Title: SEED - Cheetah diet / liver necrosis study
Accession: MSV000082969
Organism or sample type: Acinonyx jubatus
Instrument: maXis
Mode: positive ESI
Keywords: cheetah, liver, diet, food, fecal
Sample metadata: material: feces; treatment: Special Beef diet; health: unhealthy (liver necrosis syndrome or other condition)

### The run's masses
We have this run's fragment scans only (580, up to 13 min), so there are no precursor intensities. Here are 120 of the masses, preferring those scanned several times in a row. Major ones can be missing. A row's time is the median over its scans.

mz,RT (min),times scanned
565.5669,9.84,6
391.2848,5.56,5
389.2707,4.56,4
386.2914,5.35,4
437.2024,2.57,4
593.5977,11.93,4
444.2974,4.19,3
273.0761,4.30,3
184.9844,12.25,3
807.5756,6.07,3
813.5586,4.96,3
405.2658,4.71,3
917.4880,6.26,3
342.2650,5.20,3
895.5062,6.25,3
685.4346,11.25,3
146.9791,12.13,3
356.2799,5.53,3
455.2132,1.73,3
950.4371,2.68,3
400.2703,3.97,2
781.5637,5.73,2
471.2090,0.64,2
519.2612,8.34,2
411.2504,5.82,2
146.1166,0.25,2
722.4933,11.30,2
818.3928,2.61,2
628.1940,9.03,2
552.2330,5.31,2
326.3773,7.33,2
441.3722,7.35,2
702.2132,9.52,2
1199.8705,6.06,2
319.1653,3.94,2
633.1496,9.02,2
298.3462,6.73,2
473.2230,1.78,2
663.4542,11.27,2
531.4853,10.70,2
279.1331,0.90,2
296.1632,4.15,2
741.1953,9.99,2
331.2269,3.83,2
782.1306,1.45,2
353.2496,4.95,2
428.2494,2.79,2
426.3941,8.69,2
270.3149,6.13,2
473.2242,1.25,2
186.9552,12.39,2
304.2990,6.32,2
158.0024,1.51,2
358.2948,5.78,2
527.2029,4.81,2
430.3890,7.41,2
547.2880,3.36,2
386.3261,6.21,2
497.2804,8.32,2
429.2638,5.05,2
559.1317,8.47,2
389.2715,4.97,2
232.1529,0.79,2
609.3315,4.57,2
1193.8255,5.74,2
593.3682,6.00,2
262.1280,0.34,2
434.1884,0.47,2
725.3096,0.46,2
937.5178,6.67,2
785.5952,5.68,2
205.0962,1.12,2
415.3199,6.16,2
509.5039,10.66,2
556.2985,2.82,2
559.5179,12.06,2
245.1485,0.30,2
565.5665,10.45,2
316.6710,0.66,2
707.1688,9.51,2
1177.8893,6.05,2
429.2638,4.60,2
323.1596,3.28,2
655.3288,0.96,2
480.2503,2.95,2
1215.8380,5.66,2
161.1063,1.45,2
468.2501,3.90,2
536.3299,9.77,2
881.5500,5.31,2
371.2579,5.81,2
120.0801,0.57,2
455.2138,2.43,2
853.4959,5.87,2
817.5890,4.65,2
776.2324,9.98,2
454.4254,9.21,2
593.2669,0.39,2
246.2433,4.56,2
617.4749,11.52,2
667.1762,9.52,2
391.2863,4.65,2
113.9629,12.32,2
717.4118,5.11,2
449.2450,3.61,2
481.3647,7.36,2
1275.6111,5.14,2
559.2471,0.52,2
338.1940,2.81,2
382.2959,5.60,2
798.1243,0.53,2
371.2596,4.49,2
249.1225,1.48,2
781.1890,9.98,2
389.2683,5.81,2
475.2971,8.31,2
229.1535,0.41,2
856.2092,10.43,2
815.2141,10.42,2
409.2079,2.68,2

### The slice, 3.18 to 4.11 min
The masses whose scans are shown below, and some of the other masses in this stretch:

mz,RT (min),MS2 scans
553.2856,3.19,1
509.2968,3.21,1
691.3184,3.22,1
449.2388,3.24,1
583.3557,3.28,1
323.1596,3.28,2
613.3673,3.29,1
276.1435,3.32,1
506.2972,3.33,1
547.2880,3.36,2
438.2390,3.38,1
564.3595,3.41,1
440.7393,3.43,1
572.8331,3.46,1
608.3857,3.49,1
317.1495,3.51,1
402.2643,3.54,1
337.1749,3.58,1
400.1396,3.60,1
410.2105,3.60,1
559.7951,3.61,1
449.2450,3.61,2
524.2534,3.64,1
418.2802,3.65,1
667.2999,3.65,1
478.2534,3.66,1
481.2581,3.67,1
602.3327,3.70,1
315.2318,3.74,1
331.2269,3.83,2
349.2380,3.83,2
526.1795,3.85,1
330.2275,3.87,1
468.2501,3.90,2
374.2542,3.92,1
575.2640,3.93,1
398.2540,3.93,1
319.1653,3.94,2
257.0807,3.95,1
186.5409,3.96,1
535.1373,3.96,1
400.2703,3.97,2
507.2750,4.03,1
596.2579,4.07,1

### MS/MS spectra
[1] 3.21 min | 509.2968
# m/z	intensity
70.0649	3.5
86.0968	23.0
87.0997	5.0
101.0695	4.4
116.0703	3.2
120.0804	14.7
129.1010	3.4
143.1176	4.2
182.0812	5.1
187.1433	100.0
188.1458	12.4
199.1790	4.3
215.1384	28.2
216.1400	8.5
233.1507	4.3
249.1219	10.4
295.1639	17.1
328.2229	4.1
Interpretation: Likely formula C25H40N4O7 ([M+H]+, ion C25H41N4O7+). Estimated probability 0.96.
Annotated peaks:
- m/z 86.0968 C5H12N+
- m/z 101.0695 C4H9N2O+
- m/z 120.0804 C8H10N+
- m/z 143.1176 C7H15N2O+
- m/z 182.0812 C9H12NO3+
- m/z 187.1433 C9H19N2O2+
- m/z 199.1790 C11H23N2O+
- m/z 215.1384 C10H19N2O3+
- m/z 249.1219 C13H17N2O3+
- m/z 295.1639 C15H23N2O4+
Candidates for C25H40N4O7 [M+H]+, with the chance of each:
- CCC(C)C(NC(=O)C(N)C(C)O)C(=O)NC(CC(C)C)C(=O)NC(Cc1ccc(O)cc1)C(=O)O (in silico): 0.07
- CC(C)CC(NC(=O)C(CC(C)C)NC(=O)C(N)C(C)O)C(=O)NC(Cc1ccc(O)cc1)C(=O)O (in silico): 0.04
- not listed: 0.89

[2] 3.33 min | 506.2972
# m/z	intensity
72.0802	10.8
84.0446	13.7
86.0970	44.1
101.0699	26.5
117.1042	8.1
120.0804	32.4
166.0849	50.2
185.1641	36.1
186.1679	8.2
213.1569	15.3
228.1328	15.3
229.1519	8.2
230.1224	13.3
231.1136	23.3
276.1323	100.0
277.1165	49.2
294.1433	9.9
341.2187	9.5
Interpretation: Likely formula C25H39N5O6 ([M+H]+, ion C25H40N5O6+). Estimated probability 0.95.
Annotated peaks:
- m/z 72.0802 C4H10N+
- m/z 84.0446 C4H6NO+
- m/z 86.0970 C5H12N+
- m/z 101.0699 C4H9N2O+
- m/z 120.0804 C8H10N+
- m/z 166.0849 C9H12NO2+
- m/z 185.1641 C10H21N2O+
- m/z 228.1328 C10H18N3O3+
- m/z 229.1519 C11H21N2O3+
- m/z 230.1224 C8H16N5O3+
Candidates for C25H39N5O6 [M+H]+, with the chance of each:
- CCC(C)C(N)C(=O)NC(C(=O)NC(CCC(N)=O)C(=O)NC(Cc1ccccc1)C(=O)O)C(C)C (in silico): 0.20
- not listed: 0.80

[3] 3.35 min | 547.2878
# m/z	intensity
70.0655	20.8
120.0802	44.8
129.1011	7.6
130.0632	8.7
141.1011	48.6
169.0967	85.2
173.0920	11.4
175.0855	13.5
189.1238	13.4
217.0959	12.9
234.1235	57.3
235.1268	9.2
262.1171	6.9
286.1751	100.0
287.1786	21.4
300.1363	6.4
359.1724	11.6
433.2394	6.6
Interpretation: Likely formula C26H38N6O7 ([M+H]+, ion C26H39N6O7+). Estimated probability 0.97.
Annotated peaks:
- m/z 70.0655 C4H8N+
- m/z 120.0802 C8H10N+
- m/z 129.1011 C6H13N2O+
- m/z 130.0632 C9H8N+
- m/z 141.1011 C7H13N2O+
- m/z 169.0967 C8H13N2O2+
- m/z 173.0920 C7H13N2O3+
- m/z 175.0855 C10H11N2O+
- m/z 189.1238 C8H17N2O3+
- m/z 217.0959 C12H13N2O2+
- m/z 234.1235 C12H16N3O2+
- m/z 262.1171 C13H16N3O3+
- m/z 286.1751 C13H24N3O4+
Candidates for C26H38N6O7 [M+H]+, with the chance of each:
- CC(NC(=O)C1CCCN1C(=O)C(Cc1ccccc1)NC(=O)C(N)CC(N)=O)C(=O)NC(C(=O)O)C(C)C (in silico): 0.23
- not listed: 0.77

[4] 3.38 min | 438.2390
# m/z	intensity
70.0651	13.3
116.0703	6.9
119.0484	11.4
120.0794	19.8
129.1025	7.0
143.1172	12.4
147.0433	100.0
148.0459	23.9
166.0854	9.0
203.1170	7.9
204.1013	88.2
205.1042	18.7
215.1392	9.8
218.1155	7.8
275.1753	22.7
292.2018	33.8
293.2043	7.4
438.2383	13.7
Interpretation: C25H31N3O4, [M+H]+: Dicoumaroyl Spermidine or an isomer (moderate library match). O=C(C=Cc1ccc(O)cc1)NCCCCNCCCNC(=O)C=Cc1ccc(O)cc1.
Annotated peaks:
- m/z 119.0484 C8H7O+
- m/z 147.0433 C9H7O2+
- m/z 203.1170 C12H15N2O+
- m/z 204.1013 C12H14NO2+
- m/z 438.2383 C25H32N3O4+ (precursor)

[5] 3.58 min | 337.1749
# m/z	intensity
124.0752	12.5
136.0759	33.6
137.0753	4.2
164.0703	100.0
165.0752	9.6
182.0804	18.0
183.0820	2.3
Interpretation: Ion formula probably C17H25N2O5+. Estimated probability 0.54.
Annotated peaks:
- m/z 124.0752 C7H10NO+
- m/z 136.0759 C8H10NO+
- m/z 164.0703 C9H10NO2+
- m/z 182.0804 C9H12NO3+

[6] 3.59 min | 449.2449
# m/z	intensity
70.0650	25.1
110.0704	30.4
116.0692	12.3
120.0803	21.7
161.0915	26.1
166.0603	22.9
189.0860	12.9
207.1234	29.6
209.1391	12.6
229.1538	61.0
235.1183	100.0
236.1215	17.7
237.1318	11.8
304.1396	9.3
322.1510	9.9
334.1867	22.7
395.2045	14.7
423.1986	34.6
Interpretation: Likely magnesium adduct ion: MgC17H37N4O8+. Estimated probability 0.81.

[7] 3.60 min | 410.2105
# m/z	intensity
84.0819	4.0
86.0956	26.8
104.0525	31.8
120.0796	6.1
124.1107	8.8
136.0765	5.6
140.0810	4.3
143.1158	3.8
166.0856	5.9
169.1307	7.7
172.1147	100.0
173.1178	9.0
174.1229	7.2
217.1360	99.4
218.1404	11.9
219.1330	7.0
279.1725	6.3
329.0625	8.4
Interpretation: Likely formula C20H31N3O4S ([M+H]+, ion C20H32N3O4S+). Estimated probability 0.99.
Annotated peaks:
- m/z 86.0956 C5H12N+
- m/z 104.0525 C4H10NS+
- m/z 120.0796 C8H10N+
- m/z 124.1107 C8H14N+
- m/z 136.0765 C8H10NO+
- m/z 140.0810 C6H10N3O+
- m/z 166.0856 C9H12NO2+
- m/z 172.1147 C9H18NS+
- m/z 174.1229 C7H16N3O2+
- m/z 217.1360 C10H21N2OS+
- m/z 219.1330 C9H19N2O4+

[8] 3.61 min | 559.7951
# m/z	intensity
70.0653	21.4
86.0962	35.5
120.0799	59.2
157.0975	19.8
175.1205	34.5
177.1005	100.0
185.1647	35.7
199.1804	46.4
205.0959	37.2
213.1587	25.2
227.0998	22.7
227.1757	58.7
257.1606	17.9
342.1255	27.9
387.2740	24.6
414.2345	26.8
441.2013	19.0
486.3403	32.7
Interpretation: Small ions: 86.0962 C5H12N+, 70.0653 C4H8N+.

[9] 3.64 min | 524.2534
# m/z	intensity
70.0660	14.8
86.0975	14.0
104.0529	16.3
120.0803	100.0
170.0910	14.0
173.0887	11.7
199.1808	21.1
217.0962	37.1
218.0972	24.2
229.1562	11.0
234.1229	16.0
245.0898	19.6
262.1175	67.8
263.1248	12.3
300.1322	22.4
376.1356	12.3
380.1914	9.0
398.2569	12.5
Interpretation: Likely formula C24H37N5O6S ([M+H]+, ion C24H38N5O6S+). Estimated probability 0.91. Class: Polypeptides.
Annotated peaks:
- m/z 70.0660 C4H8N+
- m/z 86.0975 C5H12N+
- m/z 104.0529 C4H10NS+
- m/z 120.0803 C8H10N+
- m/z 170.0910 C7H12N3O2+
- m/z 199.1808 C11H23N2O+
- m/z 217.0962 C12H13N2O2+
- m/z 234.1229 C12H16N3O2+
- m/z 262.1175 C13H16N3O3+
Candidates for C24H37N5O6S [M+H]+, with the chance of each:
- CCC(C)C(NC(=O)C(CCSC)NC(=O)C(CC(N)=O)NC(=O)C(N)Cc1ccccc1)C(=O)O (in silico): 0.09
- CSCCC(NC(=O)C(CC(N)=O)NC(=O)C(N)Cc1ccccc1)C(=O)NC(CC(C)C)C(=O)O (in silico): 0.05
- not listed: 0.86

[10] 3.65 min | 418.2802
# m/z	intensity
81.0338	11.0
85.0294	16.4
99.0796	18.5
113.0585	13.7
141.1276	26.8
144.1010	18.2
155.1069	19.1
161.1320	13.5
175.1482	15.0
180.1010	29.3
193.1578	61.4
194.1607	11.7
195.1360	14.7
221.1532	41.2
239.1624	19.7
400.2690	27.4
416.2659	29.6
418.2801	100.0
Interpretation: Likely formula C21H39NO7 ([M+H]+, ion C21H40NO7+). Estimated probability 0.77.
Annotated peaks:
- m/z 81.0338 C5H5O+
- m/z 85.0294 C4H5O2+
- m/z 99.0796 C6H11O+
- m/z 113.0585 C6H9O2+
- m/z 141.1276 C9H17O+
- m/z 144.1010 C7H14NO2+
- m/z 155.1069 C9H15O2+
- m/z 161.1320 C12H17+
- m/z 175.1482 C13H19+
- m/z 180.1010 C10H14NO2+
- m/z 193.1578 C13H21O+
- m/z 195.1360 C12H19O2+
- m/z 221.1532 C14H21O2+
- m/z 239.1624 C14H23O3+
- m/z 400.2690 C21H38NO6+ (H2O lost)
- m/z 418.2801 C21H40NO7+ (precursor)

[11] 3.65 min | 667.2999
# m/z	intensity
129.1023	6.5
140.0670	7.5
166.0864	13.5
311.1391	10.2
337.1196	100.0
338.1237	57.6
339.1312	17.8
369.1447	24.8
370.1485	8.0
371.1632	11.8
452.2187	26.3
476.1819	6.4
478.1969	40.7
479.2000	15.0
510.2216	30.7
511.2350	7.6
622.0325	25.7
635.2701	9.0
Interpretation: Likely formula C34H42N4O10 ([M+H]+, ion C34H43N4O10+). Estimated probability 0.92.
Annotated peaks:
- m/z 129.1023 C6H13N2O+
- m/z 166.0864 C9H12NO2+
- m/z 635.2701 C33H39N4O9+ (CH4O lost)
Candidates for C34H42N4O10 [M+H]+, with the chance of each:
- COC(=O)C1C(=O)c2c([nH]c(CC3NC(=O)C(C)=C3CCO)c2C)C1c1[nH]c(CC2NC(=O)C(C(O)CO)=C2C)c(C)c1CCC(=O)O (in silico): 0.16
- not listed: 0.84

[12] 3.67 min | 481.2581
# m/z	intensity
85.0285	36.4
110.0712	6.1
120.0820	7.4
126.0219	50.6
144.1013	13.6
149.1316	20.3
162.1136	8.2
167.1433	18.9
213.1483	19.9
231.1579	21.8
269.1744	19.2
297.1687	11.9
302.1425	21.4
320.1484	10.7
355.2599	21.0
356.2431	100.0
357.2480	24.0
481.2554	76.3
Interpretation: Likely formula C21H40N2O8S ([M+H]+, ion C21H41N2O8S+). Estimated probability 0.95.
Annotated peaks:
- m/z 85.0285 C4H5O2+
- m/z 126.0219 C2H8NO3S+
- m/z 144.1013 C7H14NO2+
- m/z 149.1316 C11H17+
- m/z 162.1136 C7H16NO3+
- m/z 167.1433 C11H19O+
- m/z 213.1483 C12H21O3+
- m/z 231.1579 C12H23O4+
- m/z 269.1744 C15H25O4+
- m/z 302.1425 C14H24NO4S+
- m/z 320.1484 C14H26NO5S+
- m/z 355.2599 C19H35N2O4+
- m/z 356.2431 C19H34NO5+
- m/z 481.2554 C21H41N2O8S+ (precursor)
Candidates for C21H40N2O8S [M+H]+, with the chance of each:
- C[N+](C)(C)CC(CC(=O)[O-])OC(=O)CCCCCCCCCCC(=O)NCCS(=O)(=O)O (in silico): 0.22
- not listed: 0.78

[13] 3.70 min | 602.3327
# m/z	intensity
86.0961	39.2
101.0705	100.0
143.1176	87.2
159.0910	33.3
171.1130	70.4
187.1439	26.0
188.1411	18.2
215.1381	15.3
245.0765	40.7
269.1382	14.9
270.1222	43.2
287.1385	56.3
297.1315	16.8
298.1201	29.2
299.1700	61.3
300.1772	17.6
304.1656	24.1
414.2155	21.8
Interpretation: Likely formula C29H43N7O7 ([M+H]+, ion C29H44N7O7+). Estimated probability 0.98.
Annotated peaks:
- m/z 86.0961 C5H12N+
- m/z 101.0705 C4H9N2O+
- m/z 143.1176 C7H15N2O+
- m/z 159.0910 C10H11N2+
- m/z 171.1130 C8H15N2O2+
- m/z 187.1439 C9H19N2O2+
- m/z 188.1411 C13H18N+
- m/z 215.1381 C10H19N2O3+
- m/z 270.1222 C15H16N3O2+
- m/z 287.1385 C16H19N2O3+
- m/z 299.1700 C13H23N4O4+
Candidates for C29H43N7O7 [M+H]+, with the chance of each:
- CC(C)CC(NC(=O)CN)C(=O)NC(CCC(N)=O)C(=O)NC(Cc1c[nH]c2ccccc12)C(=O)NC(C(=O)O)C(C)C (in silico): 0.07
- CCC(C)C(NC(=O)CN)C(=O)NC(CCC(N)=O)C(=O)NC(Cc1c[nH]c2ccccc12)C(=O)NC(C(=O)O)C(C)C (in silico): 0.05
- not listed: 0.88

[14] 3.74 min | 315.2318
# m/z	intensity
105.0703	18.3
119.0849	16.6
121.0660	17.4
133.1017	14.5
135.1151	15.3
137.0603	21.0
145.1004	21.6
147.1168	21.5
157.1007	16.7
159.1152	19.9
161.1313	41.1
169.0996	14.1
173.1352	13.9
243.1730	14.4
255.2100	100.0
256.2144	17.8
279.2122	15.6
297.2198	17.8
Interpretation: The ion is C21H31O2+. Estimated probability 1.00.
Annotated peaks:
- m/z 105.0703 C8H9+
- m/z 119.0849 C9H11+
- m/z 121.0660 C8H9O+
- m/z 133.1017 C10H13+
- m/z 135.1151 C10H15+
- m/z 137.0603 C8H9O2+
- m/z 145.1004 C11H13+
- m/z 147.1168 C11H15+
- m/z 157.1007 C12H13+
- m/z 159.1152 C12H15+
- m/z 161.1313 C12H17+
- m/z 169.0996 C13H13+
- m/z 243.1730 C17H23O+ (C4H8O lost)
- m/z 255.2100 C19H27+ (C2H4O2 lost)
- m/z 279.2122 C21H27+ (2 H2O lost)
- m/z 297.2198 C21H29O+ (H2O lost)

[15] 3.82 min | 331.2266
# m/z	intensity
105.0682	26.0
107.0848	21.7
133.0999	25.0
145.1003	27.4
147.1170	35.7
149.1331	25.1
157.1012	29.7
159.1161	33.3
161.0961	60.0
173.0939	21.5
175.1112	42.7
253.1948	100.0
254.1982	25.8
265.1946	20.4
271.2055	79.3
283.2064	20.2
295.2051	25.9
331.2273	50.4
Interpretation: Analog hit: 7-hydroxy-1,4a-dimethyl-9-oxo-7-propan-2-yl-2,3,4,4b,5,6,10,10a-octahydrophenanthrene-1-carboxylic acid | CC(C)C1(O)C=C2C(=O)CC3C(C)(C(=O)O)CCCC3(C)C2CC1 | [M+H-H2O]+ | delta +14.0157 | +CH2. That gives C21H31O3+. The formula is firmer than the structure.
Annotated peaks:
- m/z 105.0682 C8H9+
- m/z 107.0848 C8H11+
- m/z 133.0999 C10H13+
- m/z 145.1003 C11H13+
- m/z 147.1170 C11H15+
- m/z 157.1012 C12H13+
- m/z 159.1161 C12H15+
- m/z 161.0961 C11H13O+
- m/z 173.0939 C12H13O+
- m/z 175.1112 C12H15O+
- m/z 253.1948 C19H25+ (C2H6O3 lost)
- m/z 271.2055 C19H27O+ (C2H4O2 lost)
- m/z 331.2273 C21H31O3+ (precursor)

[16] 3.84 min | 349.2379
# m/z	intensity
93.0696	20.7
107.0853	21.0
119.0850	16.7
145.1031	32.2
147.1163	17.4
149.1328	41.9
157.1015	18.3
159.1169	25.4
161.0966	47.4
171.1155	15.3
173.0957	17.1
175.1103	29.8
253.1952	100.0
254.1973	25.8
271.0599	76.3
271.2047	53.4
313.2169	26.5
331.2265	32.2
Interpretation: Likely formula C21H32O4 ([M+H]+, ion C21H33O4+). Estimated probability 0.79.
Annotated peaks:
- m/z 93.0696 C7H9+
- m/z 107.0853 C8H11+
- m/z 119.0850 C9H11+
- m/z 147.1163 C11H15+
- m/z 149.1328 C11H17+
- m/z 157.1015 C12H13+
- m/z 159.1169 C12H15+
- m/z 161.0966 C11H13O+
- m/z 171.1155 C13H15+
- m/z 173.0957 C12H13O+
- m/z 175.1103 C12H15O+
- m/z 253.1952 C19H25+
- m/z 271.2047 C19H27O+ (C2H6O3 lost)
- m/z 313.2169 C21H29O2+ (2 H2O lost)
- m/z 331.2265 C21H31O3+ (H2O lost)
Candidates for C21H32O4 [M+H]+, with the chance of each:
- CC(=O)C1(O)CCC2C3CCC4CC(O)CCC4(C)C3C(=O)CC21C: 0.44
- Alfadolone, CC12CC(=O)C3C(CCC4CC(O)CCC43C)C1CCC2C(=O)CO: 0.30
- CC(=O)C1(O)CCC2C3CC(=O)C4CC(O)CCC4(C)C3CCC21C: 0.06
- not listed: 0.20

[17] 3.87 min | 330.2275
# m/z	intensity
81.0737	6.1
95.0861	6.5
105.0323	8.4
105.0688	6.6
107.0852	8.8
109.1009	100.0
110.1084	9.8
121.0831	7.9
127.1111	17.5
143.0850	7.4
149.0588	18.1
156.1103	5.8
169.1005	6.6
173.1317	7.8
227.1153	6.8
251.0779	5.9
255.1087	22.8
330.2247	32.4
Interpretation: Ion formula probably C17H32NO5+. This scan alone may not settle the call. Estimated probability 0.89.
Annotated peaks:
- m/z 95.0861 C7H11+
- m/z 105.0323 C7H5O+
- m/z 105.0688 C8H9+
- m/z 107.0852 C8H11+
- m/z 109.1009 C8H13+
- m/z 127.1111 C8H15O+
- m/z 143.0850 C11H11+
- m/z 149.0588 C9H9O2+
- m/z 169.1005 C13H13+
- m/z 173.1317 C13H17+
- m/z 330.2247 C17H32NO5+ (precursor)

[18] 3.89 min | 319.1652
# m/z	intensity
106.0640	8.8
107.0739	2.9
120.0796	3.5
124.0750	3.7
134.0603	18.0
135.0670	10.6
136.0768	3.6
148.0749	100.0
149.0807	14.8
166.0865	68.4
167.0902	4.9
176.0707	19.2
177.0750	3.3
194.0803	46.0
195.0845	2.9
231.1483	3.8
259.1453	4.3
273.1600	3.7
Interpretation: Likely formula C17H22N2O4 ([M+H]+, ion C17H23N2O4+). Estimated probability 0.88.
Annotated peaks:
- m/z 106.0640 C7H8N+
- m/z 134.0603 C8H8NO+
- m/z 148.0749 C9H10NO+
- m/z 166.0865 C9H12NO2+
- m/z 176.0707 C10H10NO2+
- m/z 194.0803 C10H12NO3+
- m/z 259.1453 C15H19N2O2+ (C2H4O2 lost)

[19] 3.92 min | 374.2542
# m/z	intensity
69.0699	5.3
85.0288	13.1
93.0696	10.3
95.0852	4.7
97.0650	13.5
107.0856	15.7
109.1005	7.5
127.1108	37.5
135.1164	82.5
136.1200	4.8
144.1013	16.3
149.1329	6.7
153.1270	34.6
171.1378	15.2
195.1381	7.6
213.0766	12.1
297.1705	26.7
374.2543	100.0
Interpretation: Likely formula C19H35NO6 ([M+H]+, ion C19H36NO6+). Estimated probability 0.79.
Annotated peaks:
- m/z 69.0699 C5H9+
- m/z 85.0288 C4H5O2+
- m/z 93.0696 C7H9+
- m/z 95.0852 C7H11+
- m/z 97.0650 C6H9O+
- m/z 107.0856 C8H11+
- m/z 109.1005 C8H13+
- m/z 127.1108 C8H15O+
- m/z 135.1164 C10H15+
- m/z 144.1013 C7H14NO2+
- m/z 149.1329 C11H17+
- m/z 153.1270 C10H17O+
- m/z 171.1378 C10H19O2+
- m/z 195.1381 C12H19O2+
- m/z 297.1705 C16H25O5+
- m/z 374.2543 C19H36NO6+ (precursor)
Candidates for C19H35NO6 [M+H]+, with the chance of each:
- CCCCCC(O)C1CCC(CC(=O)OC(CC(=O)[O-])C[N+](C)(C)C)O1 (in silico): 0.12
- not listed: 0.88

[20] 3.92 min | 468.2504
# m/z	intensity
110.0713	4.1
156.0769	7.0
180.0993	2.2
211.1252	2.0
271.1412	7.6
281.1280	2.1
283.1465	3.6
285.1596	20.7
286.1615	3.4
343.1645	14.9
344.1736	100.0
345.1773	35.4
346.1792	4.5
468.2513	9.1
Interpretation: Tentative formulas, best first: C26H34N3O5+ 0.25; C24H39NO6P+ 0.21.

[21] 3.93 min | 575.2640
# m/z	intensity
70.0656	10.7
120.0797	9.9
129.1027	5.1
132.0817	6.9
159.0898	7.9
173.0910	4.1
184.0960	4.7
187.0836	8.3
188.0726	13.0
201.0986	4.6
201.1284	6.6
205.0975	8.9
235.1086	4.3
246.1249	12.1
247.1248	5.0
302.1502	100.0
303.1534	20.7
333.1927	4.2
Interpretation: Likely formula C30H34N6O6 ([M+H]+, ion C30H35N6O6+). Estimated probability 0.94. Class: Polypeptides.
Annotated peaks:
- m/z 70.0656 C4H8N+
- m/z 120.0797 C8H10N+
- m/z 129.1027 C6H13N2O+
- m/z 132.0817 C9H10N+
- m/z 159.0898 C10H11N2+
- m/z 173.0910 C7H13N2O3+
- m/z 184.0960 C9H14NO3+
- m/z 201.0986 C7H13N4O3+
- m/z 201.1284 C14H17O+
- m/z 205.0975 C11H13N2O2+
- m/z 247.1248 C17H15N2+
Candidates for C30H34N6O6 [M+H]+, with the chance of each:
- NC(CO)C(=O)NC(Cc1c[nH]c2ccccc12)C(=O)N1CCCC1C(=O)NC(Cc1c[nH]c2ccccc12)C(=O)O (in silico): 0.18
- NC(Cc1c[nH]c2ccccc12)C(=O)NC(CO)C(=O)N1CCCC1C(=O)NC(Cc1c[nH]c2ccccc12)C(=O)O (in silico): 0.05
- not listed: 0.77

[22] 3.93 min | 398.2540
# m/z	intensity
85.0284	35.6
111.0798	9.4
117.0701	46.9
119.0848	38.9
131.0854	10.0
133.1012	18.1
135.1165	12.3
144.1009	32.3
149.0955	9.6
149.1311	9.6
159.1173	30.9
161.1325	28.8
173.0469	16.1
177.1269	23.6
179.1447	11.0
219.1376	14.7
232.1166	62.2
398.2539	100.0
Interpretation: [M+H]+ of CAR 14:3;O2, C21H35NO6 (rule-based lipid annotation).
Annotated peaks:
- m/z 85.0284 C4H5O2+
- m/z 111.0798 C7H11O+
- m/z 117.0701 C9H9+
- m/z 119.0848 C9H11+
- m/z 131.0854 C10H11+
- m/z 133.1012 C10H13+
- m/z 135.1165 C10H15+
- m/z 144.1009 C7H14NO2+
- m/z 149.0955 C10H13O+
- m/z 149.1311 C11H17+
- m/z 159.1173 C12H15+
- m/z 161.1325 C12H17+
- m/z 177.1269 C12H17O+
- m/z 219.1376 C14H19O2+
- m/z 232.1166 C10H18NO5+
- m/z 398.2539 C21H36NO6+ (precursor)

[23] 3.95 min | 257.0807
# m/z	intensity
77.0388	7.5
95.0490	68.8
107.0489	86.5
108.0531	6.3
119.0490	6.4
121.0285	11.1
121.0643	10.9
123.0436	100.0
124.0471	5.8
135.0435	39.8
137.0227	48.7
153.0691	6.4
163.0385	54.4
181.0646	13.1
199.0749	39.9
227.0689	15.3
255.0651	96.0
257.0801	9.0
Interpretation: C15H12O4, seen as [M+H]+. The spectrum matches Dihydrodaidzein, O=C1c2ccc(O)cc2OCC1c1ccc(O)cc1 (MSI level 2).
Annotated peaks:
- m/z 77.0388 C6H5+ phenyl
- m/z 95.0490 C6H7O+ (piece *c1ccc(O)cc1)
- m/z 107.0489 C7H7O+
- m/z 119.0490 C8H7O+
- m/z 121.0285 C7H5O2+
- m/z 121.0643 C8H9O+
- m/z 123.0436 C7H7O2+
- m/z 135.0435 C8H7O2+
- m/z 137.0227 C7H5O3+
- m/z 153.0691 C12H9+
- m/z 163.0385 C9H7O3+ (piece *C1COc2cc(O)ccc2C1=O)
- m/z 181.0646 C13H9O+ (C2H4O3 lost)
- m/z 199.0749 C13H11O2+ (C2H2O2 lost)
- m/z 227.0689 C14H11O3+ (CH2O lost)
- m/z 257.0801 C15H13O4+ (precursor)

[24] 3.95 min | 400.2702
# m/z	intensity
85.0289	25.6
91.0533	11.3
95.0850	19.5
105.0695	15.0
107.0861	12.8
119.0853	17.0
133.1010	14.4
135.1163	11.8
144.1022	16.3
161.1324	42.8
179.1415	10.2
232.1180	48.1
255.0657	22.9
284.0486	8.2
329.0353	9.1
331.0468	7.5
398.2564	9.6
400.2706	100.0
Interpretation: acylcarnitine; CAR 14:2;O2; C21H37NO6; [M+H]+.
Annotated peaks:
- m/z 85.0289 C4H5O2+
- m/z 91.0533 C7H7+
- m/z 95.0850 C7H11+
- m/z 105.0695 C8H9+
- m/z 107.0861 C8H11+
- m/z 119.0853 C9H11+
- m/z 133.1010 C10H13+
- m/z 135.1163 C10H15+
- m/z 144.1022 C7H14NO2+
- m/z 161.1324 C12H17+
- m/z 179.1415 C12H19O+
- m/z 232.1180 C10H18NO5+
- m/z 400.2706 C21H38NO6+ (precursor)

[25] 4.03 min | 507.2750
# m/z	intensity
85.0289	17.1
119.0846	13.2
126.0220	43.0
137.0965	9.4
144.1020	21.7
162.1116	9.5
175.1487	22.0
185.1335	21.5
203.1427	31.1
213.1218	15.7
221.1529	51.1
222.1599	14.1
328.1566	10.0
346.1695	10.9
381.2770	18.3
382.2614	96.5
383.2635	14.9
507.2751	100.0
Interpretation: Ion formula probably C23H43N2O8S+. This scan alone may not settle the call. Estimated probability 0.73.
Annotated peaks:
- m/z 85.0289 C4H5O2+
- m/z 119.0846 C9H11+
- m/z 126.0220 C2H8NO3S+
- m/z 137.0965 C9H13O+
- m/z 144.1020 C7H14NO2+
- m/z 162.1116 C7H16NO3+
- m/z 175.1487 C13H19+
- m/z 203.1427 C14H19O+
- m/z 213.1218 C10H17N2O3+
- m/z 221.1529 C14H21O2+
- m/z 328.1566 C16H26NO4S+
- m/z 346.1695 C16H28NO5S+
- m/z 507.2751 C23H43N2O8S+ (precursor)

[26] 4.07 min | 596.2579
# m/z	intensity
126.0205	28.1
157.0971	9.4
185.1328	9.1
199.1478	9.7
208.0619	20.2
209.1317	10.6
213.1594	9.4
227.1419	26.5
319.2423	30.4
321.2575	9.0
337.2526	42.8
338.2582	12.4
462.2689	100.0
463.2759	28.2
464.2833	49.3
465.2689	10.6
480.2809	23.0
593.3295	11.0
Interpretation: Tentatively 3-Sulfocholyltaurine, CC(CCC(=O)NCCS(=O)(=O)O)C1CCC2C3C(O)CC4CC(OS(=O)(=O)O)CCC4(C)C3CC(O)C12C or a related isomer (C26H45NO10S2, [M+H]+). Estimated probability 0.52. Class: Steroids and steroid derivatives.
Annotated peaks:
- m/z 126.0205 C2H8NO3S+
- m/z 185.1328 C14H17+
- m/z 199.1478 C15H19+
- m/z 209.1317 C16H17+
- m/z 227.1419 C16H19O+
Candidates for C26H45NO10S2 [M+H]+, with the chance of each:
- 3-Sulfocholyltaurine, CC(CCC(=O)NCCS(=O)(=O)O)C1CCC2C3C(O)CC4CC(OS(=O)(=O)O)CCC4(C)C3CC(O)C12C: 0.40
- CC(CCC(=O)NCCS(=O)(=O)O)C1CCC2C3C(OS(=O)(=O)O)CC4CC(O)CCC4(C)C3CC(O)C12C: 0.13
- CC(CCC(=O)NCCS(=O)(=O)O)C1CCC2C3C(OS(=O)(=O)O)C(O)C4CC(O)CCC4(C)C3CCC12C: 0.06
- not listed: 0.41

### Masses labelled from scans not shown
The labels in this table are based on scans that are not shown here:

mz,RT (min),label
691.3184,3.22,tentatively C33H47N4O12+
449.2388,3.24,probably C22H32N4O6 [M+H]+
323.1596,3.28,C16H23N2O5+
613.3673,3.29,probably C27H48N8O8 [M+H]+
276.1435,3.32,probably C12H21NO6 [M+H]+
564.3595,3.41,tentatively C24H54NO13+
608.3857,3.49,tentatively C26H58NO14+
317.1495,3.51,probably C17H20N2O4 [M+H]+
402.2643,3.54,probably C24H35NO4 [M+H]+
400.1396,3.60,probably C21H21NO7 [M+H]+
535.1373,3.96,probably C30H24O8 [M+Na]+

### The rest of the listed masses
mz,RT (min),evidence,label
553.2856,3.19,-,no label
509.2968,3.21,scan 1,probably C25H40N4O7 [M+H]+
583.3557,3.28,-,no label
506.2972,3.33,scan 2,probably C25H39N5O6 [M+H]+
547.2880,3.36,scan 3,probably C26H38N6O7 [M+H]+
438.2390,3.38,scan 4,"tentatively Dicoumaroyl Spermidine or an isomer, C25H31N3O4 [M+H]+"
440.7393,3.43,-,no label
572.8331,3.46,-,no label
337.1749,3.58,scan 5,tentatively C17H25N2O5+
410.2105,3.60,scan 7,probably C20H31N3O4S [M+H]+
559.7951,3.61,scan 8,no label
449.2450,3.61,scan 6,probably a magnesium adduct ion
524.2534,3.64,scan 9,probably C24H37N5O6S [M+H]+
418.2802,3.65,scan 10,probably C21H39NO7 [M+H]+
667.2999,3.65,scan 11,probably C34H42N4O10 [M+H]+
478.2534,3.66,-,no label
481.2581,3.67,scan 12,probably C21H40N2O8S [M+H]+
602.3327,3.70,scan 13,probably C29H43N7O7 [M+H]+
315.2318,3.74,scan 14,C21H31O2+
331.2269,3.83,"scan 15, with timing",probably [M+H-H2O]+ of the molecule that gives 349.2380 (C21H32O4)
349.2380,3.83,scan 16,probably C21H32O4 [M+H]+
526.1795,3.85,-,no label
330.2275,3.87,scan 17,tentatively C17H32NO5+
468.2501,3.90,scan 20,no label
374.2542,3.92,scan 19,probably C19H35NO6 [M+H]+
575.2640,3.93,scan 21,probably C30H34N6O6 [M+H]+
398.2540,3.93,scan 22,"CAR 14:3;O2, C21H35NO6 [M+H]+"
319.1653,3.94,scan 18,probably C17H22N2O4 [M+H]+
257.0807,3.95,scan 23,"putatively Dihydrodaidzein, C15H12O4 [M+H]+"
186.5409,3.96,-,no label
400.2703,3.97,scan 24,"CAR 14:2;O2, C21H37NO6 [M+H]+"
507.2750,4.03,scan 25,tentatively C23H43N2O8S+
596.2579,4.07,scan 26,"tentatively 3-Sulfocholyltaurine or an isomer, C26H45NO10S2 [M+H]+"

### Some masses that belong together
- At 3.83 min, 2 masses probably come from one molecule, C21H32O4: 349.2380 [M+H]+ and 331.2269 [M+H-H2O]+.